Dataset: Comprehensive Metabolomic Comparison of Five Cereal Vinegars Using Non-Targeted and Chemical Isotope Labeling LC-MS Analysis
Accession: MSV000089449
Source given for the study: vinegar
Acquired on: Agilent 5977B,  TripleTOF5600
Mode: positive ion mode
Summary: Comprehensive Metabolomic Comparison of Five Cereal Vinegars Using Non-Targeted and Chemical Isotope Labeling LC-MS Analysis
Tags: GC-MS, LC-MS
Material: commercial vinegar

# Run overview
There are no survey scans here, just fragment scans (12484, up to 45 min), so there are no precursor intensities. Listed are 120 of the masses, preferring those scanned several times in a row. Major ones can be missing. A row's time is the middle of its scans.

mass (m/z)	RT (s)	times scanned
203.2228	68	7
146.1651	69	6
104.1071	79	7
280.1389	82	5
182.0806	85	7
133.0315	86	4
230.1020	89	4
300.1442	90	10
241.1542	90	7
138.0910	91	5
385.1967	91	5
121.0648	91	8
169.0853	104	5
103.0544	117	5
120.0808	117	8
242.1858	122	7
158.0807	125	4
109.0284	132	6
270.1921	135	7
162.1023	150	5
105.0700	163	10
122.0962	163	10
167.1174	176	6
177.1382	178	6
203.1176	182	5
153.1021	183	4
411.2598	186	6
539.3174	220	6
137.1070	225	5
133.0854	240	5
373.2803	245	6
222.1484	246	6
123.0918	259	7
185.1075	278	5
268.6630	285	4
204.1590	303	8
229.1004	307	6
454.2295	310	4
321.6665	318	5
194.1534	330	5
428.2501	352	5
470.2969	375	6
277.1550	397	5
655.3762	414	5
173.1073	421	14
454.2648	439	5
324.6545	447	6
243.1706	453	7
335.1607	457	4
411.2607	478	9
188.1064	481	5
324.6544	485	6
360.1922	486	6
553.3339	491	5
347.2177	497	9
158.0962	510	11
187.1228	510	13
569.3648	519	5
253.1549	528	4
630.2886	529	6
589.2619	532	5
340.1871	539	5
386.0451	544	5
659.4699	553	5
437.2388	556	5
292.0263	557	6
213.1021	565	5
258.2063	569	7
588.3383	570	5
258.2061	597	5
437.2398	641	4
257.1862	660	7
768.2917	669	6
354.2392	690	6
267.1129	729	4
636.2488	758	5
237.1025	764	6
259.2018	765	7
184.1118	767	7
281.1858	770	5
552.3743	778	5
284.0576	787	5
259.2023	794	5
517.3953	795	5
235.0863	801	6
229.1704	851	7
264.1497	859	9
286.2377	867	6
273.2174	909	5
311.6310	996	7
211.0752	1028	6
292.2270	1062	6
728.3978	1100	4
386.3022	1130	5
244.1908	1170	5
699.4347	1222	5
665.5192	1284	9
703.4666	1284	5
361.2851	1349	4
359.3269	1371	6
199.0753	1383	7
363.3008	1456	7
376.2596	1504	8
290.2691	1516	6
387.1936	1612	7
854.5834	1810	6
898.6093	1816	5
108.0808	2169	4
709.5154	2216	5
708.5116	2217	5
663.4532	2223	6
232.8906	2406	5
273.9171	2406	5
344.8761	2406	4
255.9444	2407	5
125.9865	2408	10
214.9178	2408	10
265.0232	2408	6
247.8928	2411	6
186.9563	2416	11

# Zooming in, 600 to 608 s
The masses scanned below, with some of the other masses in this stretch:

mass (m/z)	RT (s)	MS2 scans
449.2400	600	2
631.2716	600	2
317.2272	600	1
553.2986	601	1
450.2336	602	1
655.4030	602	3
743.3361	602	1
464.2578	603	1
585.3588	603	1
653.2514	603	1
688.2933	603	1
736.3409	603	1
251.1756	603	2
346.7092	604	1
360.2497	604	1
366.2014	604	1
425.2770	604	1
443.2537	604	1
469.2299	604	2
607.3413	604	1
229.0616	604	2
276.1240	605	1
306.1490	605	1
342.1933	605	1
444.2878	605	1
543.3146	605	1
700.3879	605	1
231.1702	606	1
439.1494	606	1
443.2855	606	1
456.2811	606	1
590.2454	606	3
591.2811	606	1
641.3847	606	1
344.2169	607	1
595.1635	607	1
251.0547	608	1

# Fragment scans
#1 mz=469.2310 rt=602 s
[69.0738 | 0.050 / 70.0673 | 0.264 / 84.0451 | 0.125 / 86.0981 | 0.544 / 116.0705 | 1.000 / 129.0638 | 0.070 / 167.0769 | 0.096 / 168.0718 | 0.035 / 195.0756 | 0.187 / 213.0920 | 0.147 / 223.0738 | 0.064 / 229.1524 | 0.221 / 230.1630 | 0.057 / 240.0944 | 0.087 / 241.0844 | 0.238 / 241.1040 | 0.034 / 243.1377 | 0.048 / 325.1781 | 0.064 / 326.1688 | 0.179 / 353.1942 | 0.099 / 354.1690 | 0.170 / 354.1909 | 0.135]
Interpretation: Ion C21H33N4O8+, likely [M+H]+ of C21H32N4O8; structure open. Likely class: Polypeptides.
Structure candidates for C21H34N4O9 [M+H-H2O]+, most likely first:
CCC(C)C(NC(=O)C(CCC(=O)O)NC(=O)C(N)CCC(=O)O)C(=O)N1CCCC1C(=O)O (in silico): 14%
not listed: 86%
Peaks:
84.0451 C4H6NO+
116.0705 C5H10NO2+
195.0756 C9H11N2O3+
213.0920 C14H13O2+
243.1377 C16H19O2+
354.1909 C18H28NO6+

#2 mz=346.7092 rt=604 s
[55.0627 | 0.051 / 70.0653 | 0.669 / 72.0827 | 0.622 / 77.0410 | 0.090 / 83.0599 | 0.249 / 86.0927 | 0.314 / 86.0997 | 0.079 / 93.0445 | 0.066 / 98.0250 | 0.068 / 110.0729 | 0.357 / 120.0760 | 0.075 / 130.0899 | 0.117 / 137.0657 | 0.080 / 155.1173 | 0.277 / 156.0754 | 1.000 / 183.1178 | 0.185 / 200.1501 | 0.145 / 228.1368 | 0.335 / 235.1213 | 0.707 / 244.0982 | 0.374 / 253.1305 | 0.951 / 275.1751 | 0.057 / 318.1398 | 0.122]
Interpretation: Low-mass fragments fit 93.0445 C5H5N2+, 83.0599 C4H7N2+, 70.0653 C4H8N+. Possible markers: 70.0653 (proline immonium). Formula: undetermined. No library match.

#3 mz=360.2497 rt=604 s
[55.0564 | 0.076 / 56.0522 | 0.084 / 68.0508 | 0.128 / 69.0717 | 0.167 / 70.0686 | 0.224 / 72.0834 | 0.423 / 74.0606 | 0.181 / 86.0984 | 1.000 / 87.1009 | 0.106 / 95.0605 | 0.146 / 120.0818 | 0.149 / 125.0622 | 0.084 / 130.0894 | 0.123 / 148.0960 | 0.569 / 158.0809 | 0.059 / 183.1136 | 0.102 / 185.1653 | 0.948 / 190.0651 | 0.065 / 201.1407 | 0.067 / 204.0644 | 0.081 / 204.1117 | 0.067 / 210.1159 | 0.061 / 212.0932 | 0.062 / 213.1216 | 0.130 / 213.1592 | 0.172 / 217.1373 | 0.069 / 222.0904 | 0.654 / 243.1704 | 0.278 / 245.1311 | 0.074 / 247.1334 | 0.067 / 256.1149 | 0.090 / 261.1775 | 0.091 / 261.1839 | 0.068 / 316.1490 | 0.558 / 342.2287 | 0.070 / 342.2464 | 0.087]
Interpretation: Ion C17H34N3O5+, likely [M+H]+ of C17H33N3O5; structure open. Much of the strong signal is not assigned to this ion.

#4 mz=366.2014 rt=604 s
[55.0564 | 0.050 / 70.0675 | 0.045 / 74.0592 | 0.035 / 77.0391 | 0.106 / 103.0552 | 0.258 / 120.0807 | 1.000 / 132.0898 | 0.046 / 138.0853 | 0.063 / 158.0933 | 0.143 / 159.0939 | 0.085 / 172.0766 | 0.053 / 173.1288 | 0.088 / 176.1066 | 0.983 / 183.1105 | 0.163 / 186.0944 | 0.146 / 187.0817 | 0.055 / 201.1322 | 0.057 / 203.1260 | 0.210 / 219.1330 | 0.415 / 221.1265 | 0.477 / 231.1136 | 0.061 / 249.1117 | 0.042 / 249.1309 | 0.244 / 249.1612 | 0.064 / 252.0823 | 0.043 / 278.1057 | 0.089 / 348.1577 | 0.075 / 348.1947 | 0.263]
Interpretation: Ion C16H29N3NaO5+, likely [M+Na]+ of C16H29N3O5; structure open. This ion alone may not settle the call.
Peaks:
77.0391 C6H5+
103.0552 C8H7+
120.0807 C8H10N+
172.0766 C11H10NO+
176.1066 C11H14NO+
183.1105 C7H16N2NaO2+
219.1330 C9H19N2O4+
221.1265 C10H18N2NaO2+
231.1136 C13H15N2O2+
249.1612 C14H21N2O2+

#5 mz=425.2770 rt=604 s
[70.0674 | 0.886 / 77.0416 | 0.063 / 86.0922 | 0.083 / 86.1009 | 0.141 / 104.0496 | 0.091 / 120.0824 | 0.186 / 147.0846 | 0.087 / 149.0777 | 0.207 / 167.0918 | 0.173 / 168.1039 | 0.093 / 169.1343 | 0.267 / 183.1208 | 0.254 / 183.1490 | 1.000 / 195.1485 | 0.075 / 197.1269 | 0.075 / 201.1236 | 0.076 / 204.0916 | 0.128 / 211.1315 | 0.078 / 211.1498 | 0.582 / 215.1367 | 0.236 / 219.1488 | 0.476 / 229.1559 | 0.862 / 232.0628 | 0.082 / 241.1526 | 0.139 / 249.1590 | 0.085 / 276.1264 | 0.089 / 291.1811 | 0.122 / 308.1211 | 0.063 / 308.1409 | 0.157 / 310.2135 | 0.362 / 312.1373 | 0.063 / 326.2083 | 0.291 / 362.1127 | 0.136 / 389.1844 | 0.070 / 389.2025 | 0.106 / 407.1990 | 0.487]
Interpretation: Ion formula probably C21H37N4O5+. This ion alone may not settle the call.
Peaks:
104.0496 C7H6N+
169.1343 C9H17N2O+
183.1490 C10H19N2O+
195.1485 C11H19N2O+
201.1236 C9H17N2O3+
211.1498 C16H19+
219.1488 C13H19N2O+
229.1559 C11H21N2O3+
241.1526 C7H21N4O5+
249.1590 C14H21N2O2+
291.1811 C15H23N4O2+
310.2135 C16H28N3O3+
326.2083 C16H28N3O4+ loss of C5H9NO

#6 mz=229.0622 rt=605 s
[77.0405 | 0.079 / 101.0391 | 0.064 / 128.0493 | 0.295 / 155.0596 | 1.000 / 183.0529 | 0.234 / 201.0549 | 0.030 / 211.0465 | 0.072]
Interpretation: Ion C12H9N2O3+, likely [M+H]+ of C12H8N2O3; structure open.
Peaks:
101.0391 C8H5+
128.0493 C9H6N+
155.0596 C10H7N2+ loss of C2H2O3

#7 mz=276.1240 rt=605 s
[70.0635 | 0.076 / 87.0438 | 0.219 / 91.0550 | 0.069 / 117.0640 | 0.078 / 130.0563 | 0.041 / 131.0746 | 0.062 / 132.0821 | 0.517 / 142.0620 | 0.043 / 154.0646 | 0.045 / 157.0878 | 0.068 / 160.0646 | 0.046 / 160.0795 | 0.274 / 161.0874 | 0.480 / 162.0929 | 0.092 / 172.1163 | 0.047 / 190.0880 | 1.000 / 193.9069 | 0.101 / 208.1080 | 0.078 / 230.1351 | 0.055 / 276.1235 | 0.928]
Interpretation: Ion formula probably C15H18NO4+. Possibly formed in the source.

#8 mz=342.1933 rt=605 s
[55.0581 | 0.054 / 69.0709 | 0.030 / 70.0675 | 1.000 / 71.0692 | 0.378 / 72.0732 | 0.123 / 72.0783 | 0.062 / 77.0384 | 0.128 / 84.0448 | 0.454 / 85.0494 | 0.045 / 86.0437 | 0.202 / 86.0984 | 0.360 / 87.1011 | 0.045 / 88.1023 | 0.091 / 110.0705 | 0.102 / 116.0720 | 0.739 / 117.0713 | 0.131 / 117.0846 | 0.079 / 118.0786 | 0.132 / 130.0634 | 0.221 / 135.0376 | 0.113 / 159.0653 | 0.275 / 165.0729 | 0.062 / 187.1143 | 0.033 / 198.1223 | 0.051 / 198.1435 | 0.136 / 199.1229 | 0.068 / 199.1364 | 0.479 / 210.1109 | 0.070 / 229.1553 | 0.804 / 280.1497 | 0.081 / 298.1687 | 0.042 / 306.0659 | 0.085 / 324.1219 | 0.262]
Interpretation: Ion formula probably C16H26N3O5+. What was isolated is the M+2 isotope of that ion.

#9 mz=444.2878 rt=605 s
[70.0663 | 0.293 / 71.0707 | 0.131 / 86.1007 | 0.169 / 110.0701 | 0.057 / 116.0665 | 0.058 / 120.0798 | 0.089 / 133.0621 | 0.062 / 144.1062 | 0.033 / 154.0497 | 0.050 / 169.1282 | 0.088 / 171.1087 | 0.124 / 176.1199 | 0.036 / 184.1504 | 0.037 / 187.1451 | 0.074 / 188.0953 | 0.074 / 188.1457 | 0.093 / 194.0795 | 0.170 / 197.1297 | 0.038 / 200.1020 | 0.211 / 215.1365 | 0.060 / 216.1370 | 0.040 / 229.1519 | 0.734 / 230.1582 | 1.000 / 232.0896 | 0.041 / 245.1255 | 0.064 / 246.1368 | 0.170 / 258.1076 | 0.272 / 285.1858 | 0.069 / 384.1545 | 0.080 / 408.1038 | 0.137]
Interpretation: Ion formula probably C21H39N4O6+. What was isolated is the M+1 isotope of that ion.

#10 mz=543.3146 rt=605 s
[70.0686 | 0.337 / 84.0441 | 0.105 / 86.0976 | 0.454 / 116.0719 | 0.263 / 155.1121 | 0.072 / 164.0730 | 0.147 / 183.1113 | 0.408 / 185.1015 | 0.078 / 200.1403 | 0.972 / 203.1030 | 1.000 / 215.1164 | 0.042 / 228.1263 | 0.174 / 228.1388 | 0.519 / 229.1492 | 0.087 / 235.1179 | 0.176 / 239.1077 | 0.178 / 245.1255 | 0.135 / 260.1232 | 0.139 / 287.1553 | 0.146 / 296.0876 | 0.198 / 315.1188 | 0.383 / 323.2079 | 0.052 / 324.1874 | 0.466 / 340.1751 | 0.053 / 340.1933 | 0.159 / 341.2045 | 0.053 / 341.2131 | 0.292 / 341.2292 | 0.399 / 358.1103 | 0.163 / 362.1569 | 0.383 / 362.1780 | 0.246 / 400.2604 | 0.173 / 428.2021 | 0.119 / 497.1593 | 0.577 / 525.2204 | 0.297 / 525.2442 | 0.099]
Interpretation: Ion C24H43N6O8+, likely [M+H]+ of C24H42N6O8; structure open. A better scan would help confirm this.
Peaks:
84.0441 C4H6NO+
86.0976 C5H12N+
183.1113 C7H13N5O+•
200.1403 C9H18N3O2+
228.1263 C14H16N2O+•
228.1388 C15H18NO+
239.1077 C16H15O2+
245.1255 C9H17N4O4+
260.1232 C10H18N3O5+
296.0876 C12H14N3O6+
315.1188 C13H19N2O7+
324.1874 C11H26N5O6+
340.1751 C17H26NO6+
340.1933 C21H26NO3+
341.2045 C12H29N4O7+
358.1103 C13H18N4O8+•
362.1569 C14H24N3O8+
362.1780 C14H26N4O7+•
400.2604 C23H34N3O3+
428.2021 C19H30N3O8+

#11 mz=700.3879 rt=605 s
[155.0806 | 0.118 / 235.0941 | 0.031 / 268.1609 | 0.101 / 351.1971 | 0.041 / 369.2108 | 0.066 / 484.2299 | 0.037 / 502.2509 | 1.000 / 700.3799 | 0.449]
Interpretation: Ion C31H54N7O11+, likely [M+H]+ of C31H53N7O11; structure open. Likely class: Carboxylic acids and derivatives.
Peaks:
155.0806 C7H11N2O2+
268.1609 C8H22N5O5+
502.2509 C21H36N5O9+
700.3799 precursor

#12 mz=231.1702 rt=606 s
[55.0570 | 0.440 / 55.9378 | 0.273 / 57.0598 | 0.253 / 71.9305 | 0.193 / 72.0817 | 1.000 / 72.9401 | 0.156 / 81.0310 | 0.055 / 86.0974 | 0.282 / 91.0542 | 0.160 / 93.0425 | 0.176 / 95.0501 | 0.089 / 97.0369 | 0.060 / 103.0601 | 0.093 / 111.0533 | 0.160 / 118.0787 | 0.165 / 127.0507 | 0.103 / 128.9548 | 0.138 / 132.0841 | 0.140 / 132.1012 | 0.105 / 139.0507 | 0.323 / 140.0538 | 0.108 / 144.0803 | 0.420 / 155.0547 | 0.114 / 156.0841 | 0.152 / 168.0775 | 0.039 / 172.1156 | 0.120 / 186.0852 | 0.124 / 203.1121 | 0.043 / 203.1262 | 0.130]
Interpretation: Ion C11H23N2O3+, likely [M+H]+ of C11H22N2O3; structure open. Much of the strong signal is not assigned to this ion.

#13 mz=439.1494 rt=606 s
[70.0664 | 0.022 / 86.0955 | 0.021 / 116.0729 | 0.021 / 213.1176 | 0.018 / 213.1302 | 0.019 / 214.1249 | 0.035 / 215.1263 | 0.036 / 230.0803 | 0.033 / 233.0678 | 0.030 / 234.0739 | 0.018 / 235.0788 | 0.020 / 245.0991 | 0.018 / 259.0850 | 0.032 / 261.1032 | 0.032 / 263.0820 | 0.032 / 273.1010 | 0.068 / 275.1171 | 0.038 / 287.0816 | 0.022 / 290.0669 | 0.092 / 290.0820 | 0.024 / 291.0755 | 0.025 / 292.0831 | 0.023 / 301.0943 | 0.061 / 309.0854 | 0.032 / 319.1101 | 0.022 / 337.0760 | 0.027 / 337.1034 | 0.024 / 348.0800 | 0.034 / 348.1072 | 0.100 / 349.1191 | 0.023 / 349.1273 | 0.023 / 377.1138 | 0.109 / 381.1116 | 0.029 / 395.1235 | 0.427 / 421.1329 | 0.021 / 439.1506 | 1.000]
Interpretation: Low-mass fragments fit 70.0664 C4H8N+. Formula candidates: C23H23N2O7+ 0.26. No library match.

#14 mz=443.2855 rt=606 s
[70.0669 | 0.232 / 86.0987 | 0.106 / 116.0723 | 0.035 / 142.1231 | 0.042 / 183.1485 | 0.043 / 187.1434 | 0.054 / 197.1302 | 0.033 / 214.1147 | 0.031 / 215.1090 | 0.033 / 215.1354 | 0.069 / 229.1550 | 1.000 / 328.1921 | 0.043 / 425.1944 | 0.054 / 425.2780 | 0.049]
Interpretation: Ion C21H39N4O6+, likely [M+H]+ of C21H38N4O6; structure open.
Peaks:
142.1231 C8H16NO+
183.1485 C10H19N2O+
187.1434 C9H19N2O2+
229.1550 C11H21N2O3+
328.1921 C20H26NO3+
425.2780 C21H37N4O5+ loss of H2O

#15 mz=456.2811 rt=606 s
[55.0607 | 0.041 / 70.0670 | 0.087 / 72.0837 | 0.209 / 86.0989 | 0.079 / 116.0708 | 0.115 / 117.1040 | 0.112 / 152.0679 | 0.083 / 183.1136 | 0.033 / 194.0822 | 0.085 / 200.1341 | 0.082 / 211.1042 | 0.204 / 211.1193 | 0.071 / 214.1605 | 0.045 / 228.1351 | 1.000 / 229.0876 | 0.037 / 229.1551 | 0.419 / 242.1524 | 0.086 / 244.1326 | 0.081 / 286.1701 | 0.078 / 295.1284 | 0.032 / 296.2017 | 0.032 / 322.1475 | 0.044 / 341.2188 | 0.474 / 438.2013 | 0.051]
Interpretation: Ion formula probably C21H38N5O6+. A better scan would help confirm this.
Peaks:
116.0708 C5H10NO2+
194.0822 C10H12NO3+
211.1042 C5H15N4O5+
214.1605 C15H20N+
228.1351 C10H18N3O3+
229.1551 C11H21N2O3+
244.1326 C15H18NO2+
286.1701 C8H24N5O6+
341.2188 C16H29N4O4+

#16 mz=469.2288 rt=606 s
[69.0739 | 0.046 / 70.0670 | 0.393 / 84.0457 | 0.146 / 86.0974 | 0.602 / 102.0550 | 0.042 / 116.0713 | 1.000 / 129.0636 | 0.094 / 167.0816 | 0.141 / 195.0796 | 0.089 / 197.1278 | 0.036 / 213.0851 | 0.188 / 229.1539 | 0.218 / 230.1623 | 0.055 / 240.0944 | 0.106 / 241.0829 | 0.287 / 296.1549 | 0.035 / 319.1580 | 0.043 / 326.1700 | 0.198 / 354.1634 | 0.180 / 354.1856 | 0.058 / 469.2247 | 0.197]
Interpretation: Ion C21H33N4O8+, likely [M+H]+ of C21H32N4O8; structure open. Likely class: Polypeptides.
Structure candidates for C21H34N4O9 [M+H-H2O]+, most likely first:
CCC(C)C(NC(=O)C(CCC(=O)O)NC(=O)C(N)CCC(=O)O)C(=O)N1CCCC1C(=O)O (in silico): 14%
not listed: 86%
Peaks:
86.0974 C5H12N+
102.0550 C4H8NO2+
116.0713 C5H10NO2+
167.0816 C8H11N2O2+
195.0796 C14H11O+
229.1539 C11H21N2O3+
241.0829 C10H13N2O5+
326.1700 C15H24N3O5+
354.1634 C16H24N3O6+
354.1856 C13H28N3O8+
469.2247 precursor

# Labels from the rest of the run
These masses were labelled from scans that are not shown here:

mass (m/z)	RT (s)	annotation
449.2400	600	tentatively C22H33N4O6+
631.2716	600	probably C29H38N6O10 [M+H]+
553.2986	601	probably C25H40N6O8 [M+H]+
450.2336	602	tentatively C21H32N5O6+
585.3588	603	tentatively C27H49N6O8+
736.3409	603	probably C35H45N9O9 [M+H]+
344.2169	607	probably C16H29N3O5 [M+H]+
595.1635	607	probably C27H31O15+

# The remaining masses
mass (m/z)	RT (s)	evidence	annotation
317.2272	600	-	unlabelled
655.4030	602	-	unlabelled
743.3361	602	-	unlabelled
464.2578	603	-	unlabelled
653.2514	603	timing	probably [M+Na]+ of the molecule that gives 631.2716 (C29H38N6O10)
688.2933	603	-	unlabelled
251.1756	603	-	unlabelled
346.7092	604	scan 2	unlabelled
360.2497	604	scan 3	probably C17H33N3O5 [M+H]+ (the spectrum may be mixed)
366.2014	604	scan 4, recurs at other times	probably C16H29N3O5 [M+Na]+ (perhaps background, or a peak's tail)
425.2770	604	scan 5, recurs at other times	tentatively C21H37N4O5+ (perhaps background, or a peak's tail)
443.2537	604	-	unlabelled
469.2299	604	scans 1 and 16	probably C21H32N4O8 [M+H]+
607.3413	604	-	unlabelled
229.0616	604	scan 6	probably C12H8N2O3 [M+H]+
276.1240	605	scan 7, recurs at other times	tentatively C15H18NO4+ (perhaps background, or a peak's tail)
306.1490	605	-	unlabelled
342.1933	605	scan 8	perhaps an isotope peak of C16H26N3O5+
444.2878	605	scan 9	perhaps an isotope peak of C21H39N4O6+
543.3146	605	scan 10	probably C24H42N6O8 [M+H]+
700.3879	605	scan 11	probably C31H53N7O11 [M+H]+
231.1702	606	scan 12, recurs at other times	probably C11H22N2O3 [M+H]+ (the spectrum may be mixed) (perhaps background, or a peak's tail)
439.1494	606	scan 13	unlabelled
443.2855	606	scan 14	probably C21H38N4O6 [M+H]+
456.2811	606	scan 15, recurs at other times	tentatively C21H38N5O6+ (perhaps background, or a peak's tail)
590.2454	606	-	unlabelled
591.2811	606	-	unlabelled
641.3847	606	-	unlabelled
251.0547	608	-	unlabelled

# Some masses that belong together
- At 600 s, 2 masses probably come from one molecule, C29H38N6O10: 631.2716 [M+H]+ and 653.2514 [M+Na]+.